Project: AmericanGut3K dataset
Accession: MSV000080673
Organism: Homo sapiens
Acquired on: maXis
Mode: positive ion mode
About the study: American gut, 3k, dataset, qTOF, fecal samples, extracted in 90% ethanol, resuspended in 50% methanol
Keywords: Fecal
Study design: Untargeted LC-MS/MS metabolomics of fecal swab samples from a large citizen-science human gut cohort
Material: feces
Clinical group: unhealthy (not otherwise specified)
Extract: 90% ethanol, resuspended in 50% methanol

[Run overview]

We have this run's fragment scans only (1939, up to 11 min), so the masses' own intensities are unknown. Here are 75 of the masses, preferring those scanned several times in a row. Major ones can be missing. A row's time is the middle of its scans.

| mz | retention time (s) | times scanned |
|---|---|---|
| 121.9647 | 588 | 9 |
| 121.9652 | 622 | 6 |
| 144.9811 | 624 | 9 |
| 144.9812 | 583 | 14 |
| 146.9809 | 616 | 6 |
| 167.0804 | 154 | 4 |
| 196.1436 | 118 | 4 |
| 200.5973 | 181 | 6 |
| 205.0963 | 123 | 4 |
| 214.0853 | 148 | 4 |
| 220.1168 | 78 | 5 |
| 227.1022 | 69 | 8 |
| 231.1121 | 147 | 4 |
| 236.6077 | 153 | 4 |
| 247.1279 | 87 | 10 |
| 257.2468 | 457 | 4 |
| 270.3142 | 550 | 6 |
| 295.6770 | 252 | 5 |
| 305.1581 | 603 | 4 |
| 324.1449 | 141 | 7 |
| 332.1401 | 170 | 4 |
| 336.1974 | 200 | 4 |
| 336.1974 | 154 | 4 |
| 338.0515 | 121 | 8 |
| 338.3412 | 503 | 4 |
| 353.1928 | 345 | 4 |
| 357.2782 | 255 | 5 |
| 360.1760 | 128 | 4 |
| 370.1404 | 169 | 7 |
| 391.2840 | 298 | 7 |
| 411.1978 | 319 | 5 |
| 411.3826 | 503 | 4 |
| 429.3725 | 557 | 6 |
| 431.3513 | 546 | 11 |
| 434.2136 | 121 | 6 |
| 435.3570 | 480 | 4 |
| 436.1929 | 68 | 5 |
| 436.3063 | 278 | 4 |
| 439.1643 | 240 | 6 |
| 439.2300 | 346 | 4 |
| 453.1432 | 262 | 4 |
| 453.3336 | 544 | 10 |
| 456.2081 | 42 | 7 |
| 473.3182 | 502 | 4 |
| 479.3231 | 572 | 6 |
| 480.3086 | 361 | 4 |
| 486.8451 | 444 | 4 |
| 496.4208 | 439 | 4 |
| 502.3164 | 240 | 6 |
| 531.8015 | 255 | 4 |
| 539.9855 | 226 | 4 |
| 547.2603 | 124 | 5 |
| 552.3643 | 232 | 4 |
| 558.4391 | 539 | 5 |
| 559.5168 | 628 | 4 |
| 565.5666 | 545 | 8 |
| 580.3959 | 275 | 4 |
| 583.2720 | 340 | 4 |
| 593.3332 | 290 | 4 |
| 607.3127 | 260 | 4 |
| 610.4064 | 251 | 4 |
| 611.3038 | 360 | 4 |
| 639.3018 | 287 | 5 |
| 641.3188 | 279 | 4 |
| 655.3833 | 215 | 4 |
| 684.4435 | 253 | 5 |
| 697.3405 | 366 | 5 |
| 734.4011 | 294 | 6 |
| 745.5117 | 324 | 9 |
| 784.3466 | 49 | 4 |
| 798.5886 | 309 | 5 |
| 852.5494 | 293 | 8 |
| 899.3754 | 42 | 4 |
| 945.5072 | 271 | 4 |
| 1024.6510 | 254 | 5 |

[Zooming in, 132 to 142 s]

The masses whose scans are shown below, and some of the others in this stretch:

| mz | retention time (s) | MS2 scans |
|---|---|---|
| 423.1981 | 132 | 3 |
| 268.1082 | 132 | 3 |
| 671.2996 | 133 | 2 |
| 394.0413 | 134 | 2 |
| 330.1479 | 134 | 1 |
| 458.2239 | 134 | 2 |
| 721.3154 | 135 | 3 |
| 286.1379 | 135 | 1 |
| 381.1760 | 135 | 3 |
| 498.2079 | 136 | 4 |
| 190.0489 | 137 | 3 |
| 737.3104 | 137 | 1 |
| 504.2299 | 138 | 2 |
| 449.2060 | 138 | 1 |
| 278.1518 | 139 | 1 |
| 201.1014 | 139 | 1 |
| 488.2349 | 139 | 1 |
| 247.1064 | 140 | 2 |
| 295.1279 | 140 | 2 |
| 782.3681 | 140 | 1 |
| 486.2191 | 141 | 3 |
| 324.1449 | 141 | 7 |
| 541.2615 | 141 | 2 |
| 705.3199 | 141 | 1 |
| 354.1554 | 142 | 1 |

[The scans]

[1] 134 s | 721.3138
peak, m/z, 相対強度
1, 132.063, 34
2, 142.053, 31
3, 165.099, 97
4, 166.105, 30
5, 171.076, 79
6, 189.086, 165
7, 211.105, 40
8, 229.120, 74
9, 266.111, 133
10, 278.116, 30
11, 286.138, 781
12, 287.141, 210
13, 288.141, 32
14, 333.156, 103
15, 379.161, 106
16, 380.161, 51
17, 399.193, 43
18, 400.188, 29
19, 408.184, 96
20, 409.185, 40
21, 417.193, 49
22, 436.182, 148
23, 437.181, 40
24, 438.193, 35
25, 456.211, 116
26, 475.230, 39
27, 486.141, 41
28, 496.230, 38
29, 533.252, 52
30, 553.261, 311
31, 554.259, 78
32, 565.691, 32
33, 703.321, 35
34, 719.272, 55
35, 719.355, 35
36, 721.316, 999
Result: Ion C31H45N8O12+, likely [M+H]+ of C31H44N8O12; structure open.
Peak formulas, by exact mass: 171.076 = C7H11N2O3+ | 229.120 = C15H17O2+ | 721.316 = C31H45N8O12+ precursor
Candidates for C31H44N8O12 [M+H]+, with the chance of each: 0.10 O=C(O)CNC(=O)C1CC(O)CN1C(=O)C1CCCN1C(=O)CNC(=O)C1CC(O)CN1C(=O)C1CCCN1C(=O)CNC(=O)C1CCC(=O)N1 (in silico) | 0.90 none of these

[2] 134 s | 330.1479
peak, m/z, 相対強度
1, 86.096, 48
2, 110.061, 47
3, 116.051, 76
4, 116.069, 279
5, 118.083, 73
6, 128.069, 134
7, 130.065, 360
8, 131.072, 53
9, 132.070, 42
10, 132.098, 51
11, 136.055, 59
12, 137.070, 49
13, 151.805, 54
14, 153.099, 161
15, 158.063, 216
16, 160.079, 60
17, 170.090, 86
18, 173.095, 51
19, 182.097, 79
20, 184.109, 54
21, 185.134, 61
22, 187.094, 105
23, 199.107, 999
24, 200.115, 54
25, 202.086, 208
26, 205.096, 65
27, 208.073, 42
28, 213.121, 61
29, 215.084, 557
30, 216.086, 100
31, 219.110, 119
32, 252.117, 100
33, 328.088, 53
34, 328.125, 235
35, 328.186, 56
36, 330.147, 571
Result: Low-mass fragments fit 130.065 C9H8N+, 116.069 C5H10NO2+. Often a marker: 130.065 (indole methylene); isomers are possible. Formula candidates: C14H24N3O4S+ 0.15. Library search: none.

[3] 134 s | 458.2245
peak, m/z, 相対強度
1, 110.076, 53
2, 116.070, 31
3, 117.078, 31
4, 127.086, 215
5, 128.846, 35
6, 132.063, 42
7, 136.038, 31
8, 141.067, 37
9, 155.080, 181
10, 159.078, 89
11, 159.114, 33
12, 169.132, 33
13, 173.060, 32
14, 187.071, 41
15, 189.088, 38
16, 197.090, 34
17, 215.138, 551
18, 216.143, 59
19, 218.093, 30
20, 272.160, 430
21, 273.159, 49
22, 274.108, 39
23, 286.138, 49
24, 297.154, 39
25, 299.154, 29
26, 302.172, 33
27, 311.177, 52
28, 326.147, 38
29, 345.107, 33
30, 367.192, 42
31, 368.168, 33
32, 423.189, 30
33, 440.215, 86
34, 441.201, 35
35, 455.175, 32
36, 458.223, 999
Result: Best ion formula, uncertain: C19H32N5O8+. A better scan would help confirm this.
Peak formulas, by exact mass: 116.070 = C5H10NO2+ | 127.086 = C6H11N2O+ | 136.038 = C7H6NO2+ | 155.080 = C7H11N2O2+ | 169.132 = C9H17N2O+ | 173.060 = C11H9O2+ | 187.071 = C7H11N2O4+ | 197.090 = C9H13N2O3+ | 215.138 = C10H19N2O3+ | 272.160 = C12H22N3O4+ | 273.159 = C16H21N2O2+ | 286.138 = C12H20N3O5+ | 299.154 = C9H23N4O7+ | 311.177 = C12H27N2O7+ | 423.189 = C19H27N4O7+ | 440.215 = C19H30N5O7+ | 458.223 = C19H32N5O8+ precursor

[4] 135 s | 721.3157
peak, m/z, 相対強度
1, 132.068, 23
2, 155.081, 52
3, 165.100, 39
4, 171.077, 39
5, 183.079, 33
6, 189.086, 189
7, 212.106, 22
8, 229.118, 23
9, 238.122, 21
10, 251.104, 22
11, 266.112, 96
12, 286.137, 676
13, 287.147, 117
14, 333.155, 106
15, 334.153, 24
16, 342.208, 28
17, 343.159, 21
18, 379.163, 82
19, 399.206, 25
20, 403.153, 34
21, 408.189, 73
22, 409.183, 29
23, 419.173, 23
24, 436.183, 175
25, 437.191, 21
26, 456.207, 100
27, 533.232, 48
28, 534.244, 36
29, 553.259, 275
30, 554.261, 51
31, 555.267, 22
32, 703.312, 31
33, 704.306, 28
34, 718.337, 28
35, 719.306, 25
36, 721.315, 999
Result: Ion C31H45N8O12+, likely [M+H]+ of C31H44N8O12; structure open.
Peak formulas, by exact mass: 155.081 = C7H11N2O2+ | 183.079 = C13H11O+ | 721.315 = C31H45N8O12+ precursor
Candidates for C31H44N8O12 [M+H]+, with the chance of each: 0.10 O=C(O)CNC(=O)C1CC(O)CN1C(=O)C1CCCN1C(=O)CNC(=O)C1CC(O)CN1C(=O)C1CCCN1C(=O)CNC(=O)C1CCC(=O)N1 (in silico) | 0.90 none of these

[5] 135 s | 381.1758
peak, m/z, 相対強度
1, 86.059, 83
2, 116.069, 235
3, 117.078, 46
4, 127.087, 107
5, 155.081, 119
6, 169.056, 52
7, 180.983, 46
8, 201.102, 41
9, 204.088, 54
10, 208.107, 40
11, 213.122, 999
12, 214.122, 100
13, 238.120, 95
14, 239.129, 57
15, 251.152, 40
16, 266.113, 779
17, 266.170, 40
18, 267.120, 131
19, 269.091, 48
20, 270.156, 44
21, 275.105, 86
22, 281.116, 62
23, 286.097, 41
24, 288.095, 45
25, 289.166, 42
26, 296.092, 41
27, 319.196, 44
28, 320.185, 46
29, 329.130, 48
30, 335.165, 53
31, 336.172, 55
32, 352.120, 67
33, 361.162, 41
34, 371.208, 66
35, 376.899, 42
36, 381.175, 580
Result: Best ion formula, uncertain: C17H25N4O6+.
Peak formulas, by exact mass: 86.059 = C4H8NO+ | 116.069 = C5H10NO2+ | 127.087 = C6H11N2O+ | 155.081 = C7H11N2O2+ | 201.102 = C12H13N2O+ | 213.122 = C10H17N2O3+ | 214.122 = C14H16NO+ | 238.120 = C16H16NO+ | 266.113 = C12H16N3O4+ | 269.091 = C15H13N2O3+ | 288.095 = C14H14N3O4+ | 289.166 = C15H21N4O2+ | 381.175 = C17H25N4O6+ precursor
Candidates for C17H24N4O6 [M+H]+, with the chance of each: 0.11 O=C1CCC(C(=O)NCC(=O)N2CCCC2C(=O)N2CCCC2C(=O)O)N1 (in silico) | 0.89 none of these

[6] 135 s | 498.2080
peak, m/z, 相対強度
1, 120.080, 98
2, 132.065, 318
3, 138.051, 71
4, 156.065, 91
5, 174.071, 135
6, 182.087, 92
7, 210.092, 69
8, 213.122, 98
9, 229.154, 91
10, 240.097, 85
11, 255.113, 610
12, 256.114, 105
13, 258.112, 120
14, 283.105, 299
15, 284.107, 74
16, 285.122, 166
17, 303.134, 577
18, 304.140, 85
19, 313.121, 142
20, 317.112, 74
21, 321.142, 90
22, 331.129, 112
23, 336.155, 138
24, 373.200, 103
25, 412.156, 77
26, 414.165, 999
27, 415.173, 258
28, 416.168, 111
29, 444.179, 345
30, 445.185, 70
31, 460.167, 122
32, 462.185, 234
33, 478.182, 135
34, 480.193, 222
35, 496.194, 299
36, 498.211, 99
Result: Best ion formula, uncertain: C22H32N3O10+.
Peak formulas, by exact mass: 120.080 = C8H10N+ | 132.065 = C5H10NO3+ | 156.065 = C7H10NO3+ | 210.092 = C14H12NO+ | 213.122 = C10H17N2O3+ | 229.154 = C11H21N2O3+ | 240.097 = C10H14N3O4+ | 255.113 = C15H15N2O2+ | 258.112 = C15H16NO3+ | 285.122 = C16H17N2O3+ | 313.121 = C10H21N2O9+ | 317.112 = C16H17N2O5+ | 321.142 = C16H21N2O5+ | 336.155 = C16H22N3O5+ | 412.156 = C19H26NO9+ | 414.165 = C21H24N3O6+ | 462.185 = C22H28N3O8+ | 480.193 = C22H30N3O9+ | 498.211 = C22H32N3O10+ precursor

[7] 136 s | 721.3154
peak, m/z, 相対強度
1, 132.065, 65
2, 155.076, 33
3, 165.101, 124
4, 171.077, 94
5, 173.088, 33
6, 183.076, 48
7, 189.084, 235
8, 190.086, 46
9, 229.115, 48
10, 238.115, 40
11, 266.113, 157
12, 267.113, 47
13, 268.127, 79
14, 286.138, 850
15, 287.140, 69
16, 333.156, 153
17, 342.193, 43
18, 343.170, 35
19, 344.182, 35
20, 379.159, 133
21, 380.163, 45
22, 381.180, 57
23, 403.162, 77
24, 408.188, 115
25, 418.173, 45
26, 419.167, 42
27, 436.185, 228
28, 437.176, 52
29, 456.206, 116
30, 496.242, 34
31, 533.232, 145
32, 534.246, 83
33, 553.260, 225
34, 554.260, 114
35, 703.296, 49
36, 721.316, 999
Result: Ion C31H45N8O12+, likely [M+H]+ of C31H44N8O12; structure open.
Peak formulas, by exact mass: 132.065 = C5H10NO3+ | 165.101 = C9H13N2O+ | 183.076 = C8H11N2O3+ | 703.296 = C31H43N8O11+ | 721.316 = C31H45N8O12+ precursor
Candidates for C31H44N8O12 [M+H]+, with the chance of each: 0.10 O=C(O)CNC(=O)C1CC(O)CN1C(=O)C1CCCN1C(=O)CNC(=O)C1CC(O)CN1C(=O)C1CCCN1C(=O)CNC(=O)C1CCC(=O)N1 (in silico) | 0.90 none of these

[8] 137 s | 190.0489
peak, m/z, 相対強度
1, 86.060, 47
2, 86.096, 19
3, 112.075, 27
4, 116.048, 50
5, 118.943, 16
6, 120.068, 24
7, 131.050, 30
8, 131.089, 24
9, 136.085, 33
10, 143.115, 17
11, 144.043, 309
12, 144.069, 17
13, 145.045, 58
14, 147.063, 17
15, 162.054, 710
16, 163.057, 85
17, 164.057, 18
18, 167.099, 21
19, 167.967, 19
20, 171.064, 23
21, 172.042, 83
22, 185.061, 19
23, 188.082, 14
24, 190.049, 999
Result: Ion C10H8NO3+, likely [M+H]+ of C10H7NO3; structure open. A better scan would help confirm this.
Peak formulas, by exact mass: 116.048 = C8H6N+ | 144.043 = C9H6NO+ | 162.054 = C9H8NO2+ | 190.049 = C10H8NO3+ precursor
Candidates for C10H7NO3 [M+H]+, with the chance of each: 0.28 Kynurenic acid, O=C(O)c1cc(=O)c2ccccc2[nH]1 | 0.08 8-hydroxy-2-quinolinecarboxylic acid, O=C(O)c1ccc2cccc(O)c2n1 | 0.64 none of these

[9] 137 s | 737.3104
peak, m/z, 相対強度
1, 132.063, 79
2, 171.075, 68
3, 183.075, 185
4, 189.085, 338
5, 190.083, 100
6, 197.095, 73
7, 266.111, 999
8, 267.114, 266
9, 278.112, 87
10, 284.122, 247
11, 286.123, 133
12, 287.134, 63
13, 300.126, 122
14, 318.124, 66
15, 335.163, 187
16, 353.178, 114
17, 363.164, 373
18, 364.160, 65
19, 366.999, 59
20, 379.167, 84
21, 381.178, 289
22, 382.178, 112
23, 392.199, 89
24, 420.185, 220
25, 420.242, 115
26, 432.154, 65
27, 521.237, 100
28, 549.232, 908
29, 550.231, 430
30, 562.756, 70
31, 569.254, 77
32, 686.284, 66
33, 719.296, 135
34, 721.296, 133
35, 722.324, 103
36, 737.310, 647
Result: Precursor loses H2O to 719.296. Formula candidates: C35H49N2O15+ 0.29. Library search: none.

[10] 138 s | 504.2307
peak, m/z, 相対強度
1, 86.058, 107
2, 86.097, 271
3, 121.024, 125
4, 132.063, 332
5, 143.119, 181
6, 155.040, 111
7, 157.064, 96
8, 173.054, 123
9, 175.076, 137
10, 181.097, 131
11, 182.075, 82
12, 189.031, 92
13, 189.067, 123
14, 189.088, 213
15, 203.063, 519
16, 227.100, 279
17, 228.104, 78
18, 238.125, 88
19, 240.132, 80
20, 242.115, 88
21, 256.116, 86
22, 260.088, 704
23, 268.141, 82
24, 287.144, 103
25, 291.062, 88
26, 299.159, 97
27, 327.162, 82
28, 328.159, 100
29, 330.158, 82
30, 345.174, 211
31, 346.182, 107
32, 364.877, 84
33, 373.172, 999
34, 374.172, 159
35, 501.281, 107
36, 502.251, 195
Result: Low-mass fragments fit 86.097 C5H12N+, 86.058 C4H8NO+. Often a marker: 86.097 (leucine or isoleucine immonium); isomers are possible. No formula scored well. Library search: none.

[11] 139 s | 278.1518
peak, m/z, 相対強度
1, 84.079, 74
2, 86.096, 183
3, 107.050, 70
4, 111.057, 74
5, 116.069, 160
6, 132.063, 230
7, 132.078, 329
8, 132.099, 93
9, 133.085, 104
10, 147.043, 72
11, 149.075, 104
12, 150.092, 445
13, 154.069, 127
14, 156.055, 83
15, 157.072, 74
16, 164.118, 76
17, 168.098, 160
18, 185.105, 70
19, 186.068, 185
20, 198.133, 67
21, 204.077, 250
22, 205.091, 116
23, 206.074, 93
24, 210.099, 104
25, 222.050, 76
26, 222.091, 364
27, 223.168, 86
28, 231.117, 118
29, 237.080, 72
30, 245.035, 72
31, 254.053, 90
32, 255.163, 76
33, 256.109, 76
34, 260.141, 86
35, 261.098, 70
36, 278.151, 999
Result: Precursor loses H2O to 260.141. Low-mass fragments fit 150.092 C9H12NO+, 116.069 C5H10NO2+, 86.096 C5H12N+, 84.079 C5H10N+. Often a marker: 86.096 (leucine or isoleucine immonium), 84.079 (lysine or pipecolate immonium); isomers are possible. Formula candidates: C11H24N3O3S+ 0.35. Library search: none.

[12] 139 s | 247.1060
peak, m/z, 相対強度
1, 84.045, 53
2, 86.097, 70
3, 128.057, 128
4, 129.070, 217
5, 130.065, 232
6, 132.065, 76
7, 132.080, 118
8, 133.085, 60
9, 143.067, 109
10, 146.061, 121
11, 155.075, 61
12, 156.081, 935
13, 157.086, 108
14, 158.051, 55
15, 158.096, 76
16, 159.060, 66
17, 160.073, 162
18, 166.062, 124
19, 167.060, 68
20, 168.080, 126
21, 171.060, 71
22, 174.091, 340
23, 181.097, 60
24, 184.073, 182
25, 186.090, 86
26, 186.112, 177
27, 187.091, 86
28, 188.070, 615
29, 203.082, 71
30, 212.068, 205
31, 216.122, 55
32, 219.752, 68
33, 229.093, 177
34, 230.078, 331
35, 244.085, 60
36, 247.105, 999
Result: Best ion formula, uncertain: C13H15N2O3+.
Peak formulas, by exact mass: 84.045 = C4H6NO+ | 129.070 = C10H9+ | 130.065 = C9H8N+ | 132.065 = C5H10NO3+ | 132.080 = C9H10N+ | 156.081 = C11H10N+ | 158.096 = C11H12N+ | 167.060 = C11H7N2+ | 168.080 = C12H10N+ | 174.091 = C11H12NO+ | 181.097 = C9H13N2O2+ | 186.090 = C12H12NO+ | 188.070 = C11H10NO2+ | 203.082 = C11H11N2O2+ | 212.068 = C13H10NO2+ | 230.078 = C13H12NO3+ | 247.105 = C13H15N2O3+ precursor

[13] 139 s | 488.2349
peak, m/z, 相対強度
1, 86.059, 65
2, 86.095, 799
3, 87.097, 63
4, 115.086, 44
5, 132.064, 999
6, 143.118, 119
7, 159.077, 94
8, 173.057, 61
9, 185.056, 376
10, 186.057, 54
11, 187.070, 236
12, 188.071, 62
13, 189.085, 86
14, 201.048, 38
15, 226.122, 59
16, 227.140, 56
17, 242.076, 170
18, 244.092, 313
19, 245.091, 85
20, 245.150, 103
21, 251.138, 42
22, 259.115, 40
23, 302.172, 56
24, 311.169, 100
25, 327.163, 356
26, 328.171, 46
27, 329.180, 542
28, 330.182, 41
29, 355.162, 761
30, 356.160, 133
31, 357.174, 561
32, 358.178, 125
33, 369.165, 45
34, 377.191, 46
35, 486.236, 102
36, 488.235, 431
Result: Low-mass fragments fit 132.064 C5H10NO3+, 86.095 C5H12N+, 86.059 C4H8NO+. Often a marker: 86.095 (leucine or isoleucine immonium); isomers are possible. No formula scored well. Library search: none.

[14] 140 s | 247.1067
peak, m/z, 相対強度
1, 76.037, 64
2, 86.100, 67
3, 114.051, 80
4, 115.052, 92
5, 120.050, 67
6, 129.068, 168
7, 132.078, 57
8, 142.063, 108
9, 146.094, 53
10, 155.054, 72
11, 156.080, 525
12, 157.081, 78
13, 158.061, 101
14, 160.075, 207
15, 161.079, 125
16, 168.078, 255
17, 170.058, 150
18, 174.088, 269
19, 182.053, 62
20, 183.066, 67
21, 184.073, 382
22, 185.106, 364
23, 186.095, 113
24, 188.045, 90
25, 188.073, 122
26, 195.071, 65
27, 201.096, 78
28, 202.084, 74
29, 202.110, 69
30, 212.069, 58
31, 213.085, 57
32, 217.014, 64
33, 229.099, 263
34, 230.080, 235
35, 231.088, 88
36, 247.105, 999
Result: Precursor loses NH3 to 230.080, H2O + NH3 to 212.069, CH3NO to 202.084. Low-mass fragments fit 156.080 C11H10N+. No formula scored well. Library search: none.

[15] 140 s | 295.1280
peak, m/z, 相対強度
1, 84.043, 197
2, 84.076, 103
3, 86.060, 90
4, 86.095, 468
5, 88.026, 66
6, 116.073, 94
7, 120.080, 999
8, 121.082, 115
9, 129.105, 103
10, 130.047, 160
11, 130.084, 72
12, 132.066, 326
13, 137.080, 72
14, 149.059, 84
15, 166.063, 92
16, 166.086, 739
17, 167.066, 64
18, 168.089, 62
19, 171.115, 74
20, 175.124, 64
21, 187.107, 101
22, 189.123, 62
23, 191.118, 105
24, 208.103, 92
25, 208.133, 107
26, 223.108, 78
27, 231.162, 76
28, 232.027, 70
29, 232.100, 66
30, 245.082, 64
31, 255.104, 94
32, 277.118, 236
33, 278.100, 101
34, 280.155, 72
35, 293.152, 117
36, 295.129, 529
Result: Likely Glutamylphenylalanine, NC(CCC(=O)NC(Cc1ccccc1)C(=O)O)C(=O)O (C14H18N2O5, [M+H]+). Likely class: Carboxylic acids and derivatives.
Peak formulas, by exact mass: 84.043 = C4H6NO+ | 86.060 = C4H8NO+ | 86.095 = C5H12N+ | 120.080 = C8H10N+ phenylalanine immonium | 132.066 = C5H10NO3+ | 137.080 = C5H13O4+ | 149.059 = C9H9O2+ | 166.063 = C12H8N+ | 166.086 = C9H12NO2+ | 167.066 = C4H11N2O5+ | 171.115 = C13H15+ | 187.107 = C8H15N2O3+ | 191.118 = C11H15N2O+ | 208.133 = C12H18NO2+ | 223.108 = C11H15N2O3+ | 277.118 = C14H17N2O4+ | 278.100 = C14H16NO5+ | 295.129 = C14H19N2O5+ precursor
Candidates for C14H18N2O5 [M+H]+, with the chance of each: 0.80 Glutamylphenylalanine, NC(CCC(=O)NC(Cc1ccccc1)C(=O)O)C(=O)O | 0.20 none of these

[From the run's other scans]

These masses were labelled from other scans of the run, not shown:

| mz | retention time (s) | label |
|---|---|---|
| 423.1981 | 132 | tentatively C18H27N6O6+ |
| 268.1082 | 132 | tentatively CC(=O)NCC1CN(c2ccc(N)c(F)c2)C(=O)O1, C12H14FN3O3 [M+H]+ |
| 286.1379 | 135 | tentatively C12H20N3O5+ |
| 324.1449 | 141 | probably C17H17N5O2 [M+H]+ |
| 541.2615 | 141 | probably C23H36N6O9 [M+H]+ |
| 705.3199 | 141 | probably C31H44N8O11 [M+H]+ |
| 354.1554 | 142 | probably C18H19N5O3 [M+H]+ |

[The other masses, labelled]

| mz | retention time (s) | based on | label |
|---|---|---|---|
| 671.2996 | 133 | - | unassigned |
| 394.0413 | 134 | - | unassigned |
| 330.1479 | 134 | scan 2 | unassigned |
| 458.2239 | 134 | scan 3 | tentatively C19H32N5O8+ |
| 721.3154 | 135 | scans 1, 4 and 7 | probably C31H44N8O12 [M+H]+ |
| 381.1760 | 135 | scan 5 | tentatively C17H25N4O6+ |
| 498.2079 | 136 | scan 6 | tentatively C22H32N3O10+ |
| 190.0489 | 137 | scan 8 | probably C10H7NO3 [M+H]+ |
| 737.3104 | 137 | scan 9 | unassigned |
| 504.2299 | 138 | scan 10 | unassigned |
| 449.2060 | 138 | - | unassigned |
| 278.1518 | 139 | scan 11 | unassigned |
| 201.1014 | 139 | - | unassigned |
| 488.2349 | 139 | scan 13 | unassigned |
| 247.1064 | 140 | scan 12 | tentatively C13H15N2O3+ |
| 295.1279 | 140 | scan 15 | likely Glutamylphenylalanine, C14H18N2O5 [M+H]+ |
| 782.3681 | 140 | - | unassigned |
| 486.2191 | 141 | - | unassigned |